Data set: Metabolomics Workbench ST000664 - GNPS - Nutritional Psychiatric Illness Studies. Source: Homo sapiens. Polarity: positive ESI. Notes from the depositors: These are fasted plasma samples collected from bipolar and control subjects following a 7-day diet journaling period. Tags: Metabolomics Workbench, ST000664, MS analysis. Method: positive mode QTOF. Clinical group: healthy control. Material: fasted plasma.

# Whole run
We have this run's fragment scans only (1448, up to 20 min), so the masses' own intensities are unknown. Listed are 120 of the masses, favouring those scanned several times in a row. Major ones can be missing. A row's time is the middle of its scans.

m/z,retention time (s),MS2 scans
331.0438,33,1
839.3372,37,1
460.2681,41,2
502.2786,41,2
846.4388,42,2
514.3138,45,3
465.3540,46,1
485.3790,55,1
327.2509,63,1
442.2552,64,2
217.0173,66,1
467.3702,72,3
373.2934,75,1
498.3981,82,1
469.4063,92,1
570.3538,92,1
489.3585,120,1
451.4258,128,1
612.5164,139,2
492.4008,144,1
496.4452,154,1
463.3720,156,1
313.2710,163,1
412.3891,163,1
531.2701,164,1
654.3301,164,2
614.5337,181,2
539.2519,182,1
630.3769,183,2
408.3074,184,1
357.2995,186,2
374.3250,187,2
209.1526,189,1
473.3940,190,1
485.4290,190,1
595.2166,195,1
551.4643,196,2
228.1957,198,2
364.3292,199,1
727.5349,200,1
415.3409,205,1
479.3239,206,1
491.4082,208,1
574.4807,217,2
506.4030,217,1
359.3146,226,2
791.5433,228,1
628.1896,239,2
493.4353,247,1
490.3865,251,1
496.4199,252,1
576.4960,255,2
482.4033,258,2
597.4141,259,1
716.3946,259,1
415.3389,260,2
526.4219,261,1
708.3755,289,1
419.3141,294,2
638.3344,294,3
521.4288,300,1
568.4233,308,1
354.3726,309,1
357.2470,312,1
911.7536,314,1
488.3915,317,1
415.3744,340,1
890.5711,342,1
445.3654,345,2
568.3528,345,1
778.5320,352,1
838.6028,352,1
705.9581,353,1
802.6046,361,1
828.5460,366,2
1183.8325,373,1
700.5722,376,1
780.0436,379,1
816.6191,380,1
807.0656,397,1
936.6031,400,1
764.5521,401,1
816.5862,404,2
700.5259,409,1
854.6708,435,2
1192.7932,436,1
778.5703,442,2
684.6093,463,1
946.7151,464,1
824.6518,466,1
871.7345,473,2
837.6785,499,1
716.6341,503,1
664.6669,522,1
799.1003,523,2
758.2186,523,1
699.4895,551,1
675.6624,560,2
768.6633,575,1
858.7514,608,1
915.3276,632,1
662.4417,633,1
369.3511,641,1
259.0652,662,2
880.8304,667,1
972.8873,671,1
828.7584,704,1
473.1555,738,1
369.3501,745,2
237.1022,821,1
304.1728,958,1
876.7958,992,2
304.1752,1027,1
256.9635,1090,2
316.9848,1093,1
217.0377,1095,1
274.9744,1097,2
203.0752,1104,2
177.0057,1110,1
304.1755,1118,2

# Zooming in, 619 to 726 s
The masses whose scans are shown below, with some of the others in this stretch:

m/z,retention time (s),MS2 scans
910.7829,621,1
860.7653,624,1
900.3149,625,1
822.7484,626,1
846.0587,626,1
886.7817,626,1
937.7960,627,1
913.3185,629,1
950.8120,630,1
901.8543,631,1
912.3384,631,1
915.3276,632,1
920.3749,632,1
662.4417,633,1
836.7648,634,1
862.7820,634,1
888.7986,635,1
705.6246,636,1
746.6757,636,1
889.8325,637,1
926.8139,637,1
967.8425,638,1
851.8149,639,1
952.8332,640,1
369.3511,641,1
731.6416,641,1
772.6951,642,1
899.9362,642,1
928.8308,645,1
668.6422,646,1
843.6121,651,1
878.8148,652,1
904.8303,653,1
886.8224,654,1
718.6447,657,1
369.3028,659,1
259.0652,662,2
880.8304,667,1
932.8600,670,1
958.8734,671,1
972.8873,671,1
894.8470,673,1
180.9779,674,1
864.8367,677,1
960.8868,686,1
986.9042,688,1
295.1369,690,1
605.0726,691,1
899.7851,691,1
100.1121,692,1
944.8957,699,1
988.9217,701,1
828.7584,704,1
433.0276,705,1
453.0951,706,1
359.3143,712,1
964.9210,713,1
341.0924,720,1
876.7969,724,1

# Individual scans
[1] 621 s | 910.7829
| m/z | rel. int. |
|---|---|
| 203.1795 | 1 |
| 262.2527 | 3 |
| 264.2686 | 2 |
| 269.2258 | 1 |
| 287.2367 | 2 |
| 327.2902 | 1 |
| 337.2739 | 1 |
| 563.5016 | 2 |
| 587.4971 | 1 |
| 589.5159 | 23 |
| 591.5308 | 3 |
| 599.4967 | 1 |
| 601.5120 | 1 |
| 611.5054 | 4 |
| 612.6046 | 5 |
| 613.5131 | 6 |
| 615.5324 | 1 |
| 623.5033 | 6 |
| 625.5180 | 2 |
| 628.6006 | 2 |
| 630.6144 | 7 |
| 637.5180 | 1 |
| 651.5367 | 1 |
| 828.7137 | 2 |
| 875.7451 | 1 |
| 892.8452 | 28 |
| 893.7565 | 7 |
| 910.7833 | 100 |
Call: Level 3: TG 55:6 | C58H100O6 | [M+NH4]+.
Peak formulas, by exact mass: m/z 910.7833 precursor; m/z 893.7565 C58H101O6+ loss of NH3; m/z 828.7137 C52H94NO6+ loss of C6H10; m/z 630.6144 C46H78+•; m/z 625.5180 C41H69O4+; m/z 623.5033 C41H67O4+; m/z 611.5054 C40H67O4+; m/z 589.5159 C38H69O4+; m/z 563.5016 C36H67O4+; m/z 327.2902 C20H39O3+; m/z 287.2367 C20H31O+; m/z 269.2258 C20H29+; m/z 264.2686 C18H34N+; m/z 262.2527 C18H32N+

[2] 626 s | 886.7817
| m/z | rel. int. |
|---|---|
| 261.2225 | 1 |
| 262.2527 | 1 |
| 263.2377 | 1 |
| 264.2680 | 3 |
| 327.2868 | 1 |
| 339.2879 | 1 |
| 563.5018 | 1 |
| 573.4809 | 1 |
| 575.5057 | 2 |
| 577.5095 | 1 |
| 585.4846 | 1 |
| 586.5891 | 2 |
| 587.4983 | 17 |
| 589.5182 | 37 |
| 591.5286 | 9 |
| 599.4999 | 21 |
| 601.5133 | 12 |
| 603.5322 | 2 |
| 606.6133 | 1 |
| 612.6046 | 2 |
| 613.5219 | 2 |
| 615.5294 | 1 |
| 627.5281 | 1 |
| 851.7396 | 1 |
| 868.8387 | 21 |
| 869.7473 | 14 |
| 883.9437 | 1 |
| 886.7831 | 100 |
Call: Composition C56H104NO6+; not identified further.

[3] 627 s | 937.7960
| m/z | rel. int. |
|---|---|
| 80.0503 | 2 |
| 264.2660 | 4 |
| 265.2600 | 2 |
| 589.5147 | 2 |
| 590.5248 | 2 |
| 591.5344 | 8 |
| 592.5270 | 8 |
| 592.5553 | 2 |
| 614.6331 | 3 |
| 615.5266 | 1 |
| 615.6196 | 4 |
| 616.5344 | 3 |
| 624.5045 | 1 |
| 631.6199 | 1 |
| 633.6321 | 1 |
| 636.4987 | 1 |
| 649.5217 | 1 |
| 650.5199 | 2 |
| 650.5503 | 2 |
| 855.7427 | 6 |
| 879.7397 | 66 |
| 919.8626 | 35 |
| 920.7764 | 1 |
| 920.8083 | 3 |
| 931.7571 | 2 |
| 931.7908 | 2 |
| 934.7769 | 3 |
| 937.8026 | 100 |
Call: Ion formula probably C60H106NO6+.

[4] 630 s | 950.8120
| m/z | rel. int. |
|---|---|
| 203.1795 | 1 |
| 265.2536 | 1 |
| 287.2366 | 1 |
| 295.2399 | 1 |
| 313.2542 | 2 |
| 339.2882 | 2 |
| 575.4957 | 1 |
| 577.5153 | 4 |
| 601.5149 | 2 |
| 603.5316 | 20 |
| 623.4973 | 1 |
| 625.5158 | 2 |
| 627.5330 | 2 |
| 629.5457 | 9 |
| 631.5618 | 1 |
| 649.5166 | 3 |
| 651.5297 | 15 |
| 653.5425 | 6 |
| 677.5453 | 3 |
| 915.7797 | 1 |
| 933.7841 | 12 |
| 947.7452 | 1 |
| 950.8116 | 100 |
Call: Composition C61H108NO6+; not identified further.

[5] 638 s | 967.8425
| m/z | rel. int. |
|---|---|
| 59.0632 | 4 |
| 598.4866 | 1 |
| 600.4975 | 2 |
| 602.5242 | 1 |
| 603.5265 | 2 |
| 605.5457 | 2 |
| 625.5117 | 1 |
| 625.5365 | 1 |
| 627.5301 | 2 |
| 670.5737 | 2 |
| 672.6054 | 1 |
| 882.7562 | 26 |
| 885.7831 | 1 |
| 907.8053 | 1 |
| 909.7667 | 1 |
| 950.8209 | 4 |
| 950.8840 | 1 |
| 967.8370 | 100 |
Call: Composition C61H111N2O6+; not identified further. This ion alone may not settle the call.
Peak formulas, by exact mass: m/z 967.8370 precursor; m/z 950.8209 C61H108NO6+ loss of NH3; m/z 882.7562 C56H100NO6+ loss of C5H11N; m/z 670.5737 C43H76NO4+; m/z 627.5301 C36H71N2O6+; m/z 600.4975 C38H66NO4+

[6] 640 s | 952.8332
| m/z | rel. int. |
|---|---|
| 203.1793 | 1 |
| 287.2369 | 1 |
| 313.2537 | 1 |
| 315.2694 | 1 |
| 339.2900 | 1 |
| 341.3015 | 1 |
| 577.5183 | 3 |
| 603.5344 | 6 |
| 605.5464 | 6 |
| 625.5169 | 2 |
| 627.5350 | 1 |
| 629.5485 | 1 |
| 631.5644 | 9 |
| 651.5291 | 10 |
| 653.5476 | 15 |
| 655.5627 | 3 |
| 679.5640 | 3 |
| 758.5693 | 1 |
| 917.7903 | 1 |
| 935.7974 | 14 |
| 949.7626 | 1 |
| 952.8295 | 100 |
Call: Composition C61H110NO6+; not identified further. Likely class: Glycerolipids.
Peak formulas, by exact mass: m/z 952.8295 precursor; m/z 917.7903 C61H105O5+ loss of H2O + NH3; m/z 679.5640 C45H75O4+; m/z 655.5627 C43H75O4+; m/z 653.5476 C43H73O4+; m/z 631.5644 C41H75O4+; m/z 629.5485 C41H73O4+; m/z 627.5350 C41H71O4+; m/z 625.5169 C41H69O4+; m/z 603.5344 C39H71O4+; m/z 577.5183 C37H69O4+; m/z 339.2900 C21H39O3+; m/z 315.2694 C22H35O+; m/z 313.2537 C22H33O+; m/z 287.2369 C20H31O+; m/z 203.1793 C15H23+

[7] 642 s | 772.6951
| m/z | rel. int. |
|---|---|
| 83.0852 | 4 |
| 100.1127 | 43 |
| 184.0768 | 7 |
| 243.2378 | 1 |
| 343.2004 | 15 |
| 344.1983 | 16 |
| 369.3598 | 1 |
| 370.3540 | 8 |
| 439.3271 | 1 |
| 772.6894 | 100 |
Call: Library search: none. No formula scored well. Small ions: 100.1127 C6H14N+, 83.0852 C6H11+.

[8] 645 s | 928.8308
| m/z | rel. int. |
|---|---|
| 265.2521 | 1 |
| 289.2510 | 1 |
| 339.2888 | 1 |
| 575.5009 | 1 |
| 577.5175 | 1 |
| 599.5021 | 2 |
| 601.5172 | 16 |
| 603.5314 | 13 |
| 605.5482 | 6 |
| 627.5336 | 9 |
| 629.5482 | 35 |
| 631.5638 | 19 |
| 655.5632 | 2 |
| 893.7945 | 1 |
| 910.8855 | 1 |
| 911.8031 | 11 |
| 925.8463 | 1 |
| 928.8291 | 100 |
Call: Lipid: TG 56:4 (C59H106O6, [M+NH4]+).
Peak formulas, by exact mass: m/z 928.8291 precursor; m/z 911.8031 C59H107O6+ loss of NH3; m/z 893.7945 C59H105O5+ loss of H2O + NH3; m/z 655.5632 C43H75O4+; m/z 631.5638 C41H75O4+; m/z 629.5482 C41H73O4+; m/z 627.5336 C41H71O4+; m/z 605.5482 C39H73O4+; m/z 603.5314 C39H71O4+; m/z 601.5172 C39H69O4+; m/z 599.5021 C39H67O4+

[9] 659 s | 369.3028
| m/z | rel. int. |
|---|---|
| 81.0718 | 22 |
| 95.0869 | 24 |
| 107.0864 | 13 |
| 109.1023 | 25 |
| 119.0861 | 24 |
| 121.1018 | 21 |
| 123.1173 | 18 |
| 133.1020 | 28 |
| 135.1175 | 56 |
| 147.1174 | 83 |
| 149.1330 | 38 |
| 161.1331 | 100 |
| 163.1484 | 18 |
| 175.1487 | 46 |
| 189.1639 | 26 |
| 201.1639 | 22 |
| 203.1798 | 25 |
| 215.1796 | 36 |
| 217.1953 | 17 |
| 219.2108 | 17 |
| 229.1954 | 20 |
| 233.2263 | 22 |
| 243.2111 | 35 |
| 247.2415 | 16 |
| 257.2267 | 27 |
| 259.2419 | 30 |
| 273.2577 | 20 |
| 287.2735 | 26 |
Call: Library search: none. No formula scored well. Small ions: 163.1484 C12H19+, 161.1331 C12H17+, 149.1330 C11H17+, 147.1174 C11H15+, 135.1175 C10H15+, 133.1020 C10H13+, 123.1173 C9H15+, 121.1018 C9H13+, 119.0861 C9H11+, 109.1023 C8H13+, 107.0864 C8H11+, 95.0869 C7H11+.

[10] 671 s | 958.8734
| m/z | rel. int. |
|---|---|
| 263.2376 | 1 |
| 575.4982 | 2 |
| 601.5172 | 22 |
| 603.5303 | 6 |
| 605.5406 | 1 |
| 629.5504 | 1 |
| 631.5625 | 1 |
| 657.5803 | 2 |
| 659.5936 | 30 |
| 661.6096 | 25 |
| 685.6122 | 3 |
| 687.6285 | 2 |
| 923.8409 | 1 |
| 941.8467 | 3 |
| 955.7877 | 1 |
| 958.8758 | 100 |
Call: [M+NH4]+ of TG 58:3, C61H112O6 (rule-based lipid annotation). Only the total of carbons and double bonds is known.
Peak formulas, by exact mass: m/z 958.8758 precursor; m/z 687.6285 C45H83O4+; m/z 685.6122 C45H81O4+; m/z 661.6096 C43H81O4+; m/z 659.5936 C43H79O4+; m/z 657.5803 C43H77O4+; m/z 631.5625 C41H75O4+; m/z 629.5504 C41H73O4+; m/z 601.5172 C39H69O4+

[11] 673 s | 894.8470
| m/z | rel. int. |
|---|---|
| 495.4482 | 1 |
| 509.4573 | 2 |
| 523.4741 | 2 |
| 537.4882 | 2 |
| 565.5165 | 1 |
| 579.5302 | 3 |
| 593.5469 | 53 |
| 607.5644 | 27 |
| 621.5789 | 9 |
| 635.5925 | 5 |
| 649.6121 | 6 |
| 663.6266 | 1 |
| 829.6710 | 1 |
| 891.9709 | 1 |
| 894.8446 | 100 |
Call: [M+NH4]+ of TG 53:0, C56H108O6 (rule-based lipid annotation). Sum composition; the individual chains are not resolved.
Peak formulas, by exact mass: m/z 894.8446 precursor; m/z 649.6121 C42H81O4+; m/z 621.5789 C40H77O4+; m/z 607.5644 C39H75O4+; m/z 593.5469 C38H73O4+; m/z 509.4573 C32H61O4+

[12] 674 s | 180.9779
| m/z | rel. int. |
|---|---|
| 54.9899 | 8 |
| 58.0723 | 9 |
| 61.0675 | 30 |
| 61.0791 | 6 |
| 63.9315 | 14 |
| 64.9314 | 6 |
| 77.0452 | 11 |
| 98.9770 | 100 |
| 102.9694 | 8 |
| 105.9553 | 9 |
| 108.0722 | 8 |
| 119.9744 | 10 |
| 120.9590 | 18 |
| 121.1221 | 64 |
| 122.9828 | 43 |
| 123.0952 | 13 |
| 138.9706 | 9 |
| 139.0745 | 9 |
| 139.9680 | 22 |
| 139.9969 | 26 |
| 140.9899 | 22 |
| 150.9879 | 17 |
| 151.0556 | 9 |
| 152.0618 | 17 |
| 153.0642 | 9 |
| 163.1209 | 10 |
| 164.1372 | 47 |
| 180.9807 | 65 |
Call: Likely inorganic or metal-containing ion. A better scan would help confirm this.

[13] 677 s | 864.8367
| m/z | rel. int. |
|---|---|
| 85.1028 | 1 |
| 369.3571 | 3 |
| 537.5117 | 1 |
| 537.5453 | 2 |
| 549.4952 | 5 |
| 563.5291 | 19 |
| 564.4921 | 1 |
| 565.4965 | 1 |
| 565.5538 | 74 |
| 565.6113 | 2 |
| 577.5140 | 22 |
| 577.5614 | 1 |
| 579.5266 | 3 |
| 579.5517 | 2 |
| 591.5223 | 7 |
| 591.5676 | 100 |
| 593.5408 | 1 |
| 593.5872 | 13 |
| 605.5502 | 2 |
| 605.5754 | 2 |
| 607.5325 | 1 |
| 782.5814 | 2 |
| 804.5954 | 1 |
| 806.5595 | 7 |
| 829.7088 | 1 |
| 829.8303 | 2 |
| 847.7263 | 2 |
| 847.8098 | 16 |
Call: Ion formula probably C55H110NO5+.
Peak formulas, by exact mass: m/z 847.8098 C55H107O5+ loss of NH3; m/z 593.5872 C39H77O3+; m/z 591.5676 C39H75O3+; m/z 565.5538 C37H73O3+

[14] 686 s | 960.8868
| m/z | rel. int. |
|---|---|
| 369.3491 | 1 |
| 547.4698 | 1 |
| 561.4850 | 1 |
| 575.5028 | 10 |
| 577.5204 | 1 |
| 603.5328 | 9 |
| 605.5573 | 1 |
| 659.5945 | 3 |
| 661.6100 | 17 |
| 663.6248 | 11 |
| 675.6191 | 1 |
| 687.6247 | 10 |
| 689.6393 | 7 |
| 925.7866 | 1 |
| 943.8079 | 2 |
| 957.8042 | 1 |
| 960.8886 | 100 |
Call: Level 3: TG 58:2 | C61H114O6 | [M+NH4]+. Sum composition; the individual chains are not resolved.
Peak formulas, by exact mass: m/z 960.8886 precursor; m/z 687.6247 C45H83O4+; m/z 663.6248 C43H83O4+; m/z 661.6100 C43H81O4+; m/z 659.5945 C43H79O4+; m/z 603.5328 C39H71O4+; m/z 577.5204 C37H69O4+; m/z 575.5028 C37H67O4+

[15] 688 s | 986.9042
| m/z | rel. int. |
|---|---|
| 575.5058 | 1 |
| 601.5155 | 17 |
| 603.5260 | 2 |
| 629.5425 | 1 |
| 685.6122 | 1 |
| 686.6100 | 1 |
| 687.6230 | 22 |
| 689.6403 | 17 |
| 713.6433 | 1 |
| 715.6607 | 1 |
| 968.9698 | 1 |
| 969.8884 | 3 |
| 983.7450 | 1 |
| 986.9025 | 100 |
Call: triacylglycerol; TG 60:3; C63H116O6; [M+NH4]+. Sum composition; the individual chains are not resolved.
Peak formulas, by exact mass: m/z 986.9025 precursor; m/z 969.8884 C63H117O6+ loss of NH3; m/z 715.6607 C47H87O4+; m/z 689.6403 C45H85O4+; m/z 603.5260 C38H69NO4+•; m/z 601.5155 C39H69O4+

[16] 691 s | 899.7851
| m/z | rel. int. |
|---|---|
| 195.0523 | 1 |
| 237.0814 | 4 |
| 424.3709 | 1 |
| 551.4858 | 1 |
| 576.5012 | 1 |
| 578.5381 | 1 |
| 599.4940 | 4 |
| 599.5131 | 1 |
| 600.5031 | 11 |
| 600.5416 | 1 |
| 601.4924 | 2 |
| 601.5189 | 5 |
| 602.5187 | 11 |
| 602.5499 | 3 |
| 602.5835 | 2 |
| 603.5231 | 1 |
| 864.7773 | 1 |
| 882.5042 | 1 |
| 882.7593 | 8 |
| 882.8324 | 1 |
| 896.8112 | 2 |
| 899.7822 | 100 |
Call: Ion formula probably C57H104NO6+. The selected precursor is its M+1 isotope peak.

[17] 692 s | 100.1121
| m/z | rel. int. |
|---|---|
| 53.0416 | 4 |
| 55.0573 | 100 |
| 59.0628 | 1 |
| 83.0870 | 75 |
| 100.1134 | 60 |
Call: Composition C6H14N+; not identified further. May be an in-source fragment.

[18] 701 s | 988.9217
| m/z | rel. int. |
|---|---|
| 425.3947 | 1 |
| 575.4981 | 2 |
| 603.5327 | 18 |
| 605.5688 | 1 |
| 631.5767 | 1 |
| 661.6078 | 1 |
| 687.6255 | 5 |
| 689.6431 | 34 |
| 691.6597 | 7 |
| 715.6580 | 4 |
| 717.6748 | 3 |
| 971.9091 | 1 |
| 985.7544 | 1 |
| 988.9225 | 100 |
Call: [M+NH4]+ of TG 60:2, C63H118O6 (rule-based lipid annotation).
Peak formulas, by exact mass: m/z 988.9225 precursor; m/z 717.6748 C47H89O4+; m/z 715.6580 C47H87O4+; m/z 691.6597 C45H87O4+; m/z 689.6431 C45H85O4+; m/z 687.6255 C45H83O4+; m/z 603.5327 C39H71O4+

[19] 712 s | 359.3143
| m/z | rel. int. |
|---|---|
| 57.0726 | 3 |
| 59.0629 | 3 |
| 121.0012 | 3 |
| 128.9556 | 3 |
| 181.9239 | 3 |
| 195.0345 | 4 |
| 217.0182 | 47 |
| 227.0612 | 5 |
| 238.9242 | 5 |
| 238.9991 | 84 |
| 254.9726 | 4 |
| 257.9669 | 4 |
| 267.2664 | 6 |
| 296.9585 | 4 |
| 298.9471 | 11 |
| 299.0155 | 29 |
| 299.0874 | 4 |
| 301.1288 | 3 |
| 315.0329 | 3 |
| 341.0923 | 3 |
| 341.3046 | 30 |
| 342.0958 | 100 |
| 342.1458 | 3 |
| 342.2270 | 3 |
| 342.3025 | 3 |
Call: Composition C21H43O4+; not identified further.

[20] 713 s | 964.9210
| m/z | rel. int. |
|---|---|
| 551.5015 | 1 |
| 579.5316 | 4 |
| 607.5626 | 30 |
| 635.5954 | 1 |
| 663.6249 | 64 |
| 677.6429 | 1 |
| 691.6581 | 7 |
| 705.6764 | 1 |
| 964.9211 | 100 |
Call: Lipid: TG 58:0 (C61H118O6, [M+NH4]+).
Peak formulas, by exact mass: m/z 964.9211 precursor; m/z 691.6581 C45H87O4+; m/z 663.6249 C43H83O4+; m/z 607.5626 C39H75O4+; m/z 579.5316 C37H71O4+

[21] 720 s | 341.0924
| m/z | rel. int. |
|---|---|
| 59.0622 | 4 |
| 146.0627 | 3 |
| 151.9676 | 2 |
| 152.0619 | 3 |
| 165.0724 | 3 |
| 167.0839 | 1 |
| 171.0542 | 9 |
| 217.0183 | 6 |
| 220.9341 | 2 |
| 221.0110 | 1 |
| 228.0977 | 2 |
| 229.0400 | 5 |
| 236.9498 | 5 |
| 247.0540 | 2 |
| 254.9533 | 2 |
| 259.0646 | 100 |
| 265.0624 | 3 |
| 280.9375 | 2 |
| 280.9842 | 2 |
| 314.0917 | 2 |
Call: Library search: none. Ranked ion formulas (unconfirmed): C18H14FN2O4+, score 0.11.

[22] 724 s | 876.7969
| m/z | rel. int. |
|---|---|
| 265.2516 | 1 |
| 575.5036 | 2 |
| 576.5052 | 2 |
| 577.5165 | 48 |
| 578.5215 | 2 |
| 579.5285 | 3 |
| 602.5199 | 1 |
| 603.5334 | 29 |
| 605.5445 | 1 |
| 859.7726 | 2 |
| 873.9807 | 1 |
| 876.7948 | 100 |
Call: [M+NH4]+ of TG 52:2, C55H102O6 (rule-based lipid annotation). Sum composition; the individual chains are not resolved.
Peak formulas, by exact mass: m/z 876.7948 precursor; m/z 603.5334 C39H71O4+; m/z 577.5165 C37H69O4+

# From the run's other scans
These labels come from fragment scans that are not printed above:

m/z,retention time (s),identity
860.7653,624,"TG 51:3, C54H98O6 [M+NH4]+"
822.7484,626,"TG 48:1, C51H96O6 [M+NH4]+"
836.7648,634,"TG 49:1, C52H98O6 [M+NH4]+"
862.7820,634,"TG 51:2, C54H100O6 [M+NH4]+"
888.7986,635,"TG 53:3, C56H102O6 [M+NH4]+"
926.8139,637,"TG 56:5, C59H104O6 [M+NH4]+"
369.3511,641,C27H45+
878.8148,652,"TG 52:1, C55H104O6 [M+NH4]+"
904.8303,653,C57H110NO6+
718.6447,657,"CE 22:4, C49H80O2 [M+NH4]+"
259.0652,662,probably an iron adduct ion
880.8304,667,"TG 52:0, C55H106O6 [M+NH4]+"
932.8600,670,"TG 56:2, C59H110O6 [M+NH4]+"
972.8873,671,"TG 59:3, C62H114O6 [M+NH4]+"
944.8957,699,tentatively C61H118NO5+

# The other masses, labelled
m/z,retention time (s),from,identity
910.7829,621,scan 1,"TG 55:6, C58H100O6 [M+NH4]+"
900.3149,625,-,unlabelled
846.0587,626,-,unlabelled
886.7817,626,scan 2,probably C56H104NO6+
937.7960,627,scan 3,perhaps an isotope peak of C60H106NO6+
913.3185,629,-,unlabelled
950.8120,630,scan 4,probably C61H108NO6+
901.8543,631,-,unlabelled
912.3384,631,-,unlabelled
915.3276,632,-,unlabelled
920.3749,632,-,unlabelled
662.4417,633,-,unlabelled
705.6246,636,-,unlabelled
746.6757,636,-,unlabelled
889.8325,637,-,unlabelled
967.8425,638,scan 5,probably C61H111N2O6+
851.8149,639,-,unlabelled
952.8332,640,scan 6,C61H110NO6+
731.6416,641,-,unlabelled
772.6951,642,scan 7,unlabelled
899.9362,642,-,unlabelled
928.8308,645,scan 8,"TG 56:4, C59H106O6 [M+NH4]+"
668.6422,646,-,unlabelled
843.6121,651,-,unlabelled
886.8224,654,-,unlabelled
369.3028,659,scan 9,unlabelled
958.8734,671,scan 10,"TG 58:3, C61H112O6 [M+NH4]+"
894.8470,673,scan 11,"TG 53:0, C56H108O6 [M+NH4]+"
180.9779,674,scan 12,probably an inorganic or metal-containing ion
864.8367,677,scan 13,tentatively C55H110NO5+
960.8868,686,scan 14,"TG 58:2, C61H114O6 [M+NH4]+"
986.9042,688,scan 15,"TG 60:3, C63H116O6 [M+NH4]+"
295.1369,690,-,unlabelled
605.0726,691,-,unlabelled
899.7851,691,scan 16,perhaps an isotope peak of C57H104NO6+
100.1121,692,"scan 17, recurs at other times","probably C6H14N+ (perhaps background, or a peak's tail)"
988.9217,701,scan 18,"TG 60:2, C63H118O6 [M+NH4]+"
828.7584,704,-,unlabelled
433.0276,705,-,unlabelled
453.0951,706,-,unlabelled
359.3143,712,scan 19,probably C21H43O4+
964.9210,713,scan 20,"TG 58:0, C61H118O6 [M+NH4]+"
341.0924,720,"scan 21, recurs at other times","unlabelled (perhaps background, or a peak's tail)"
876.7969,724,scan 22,"TG 52:2, C55H102O6 [M+NH4]+"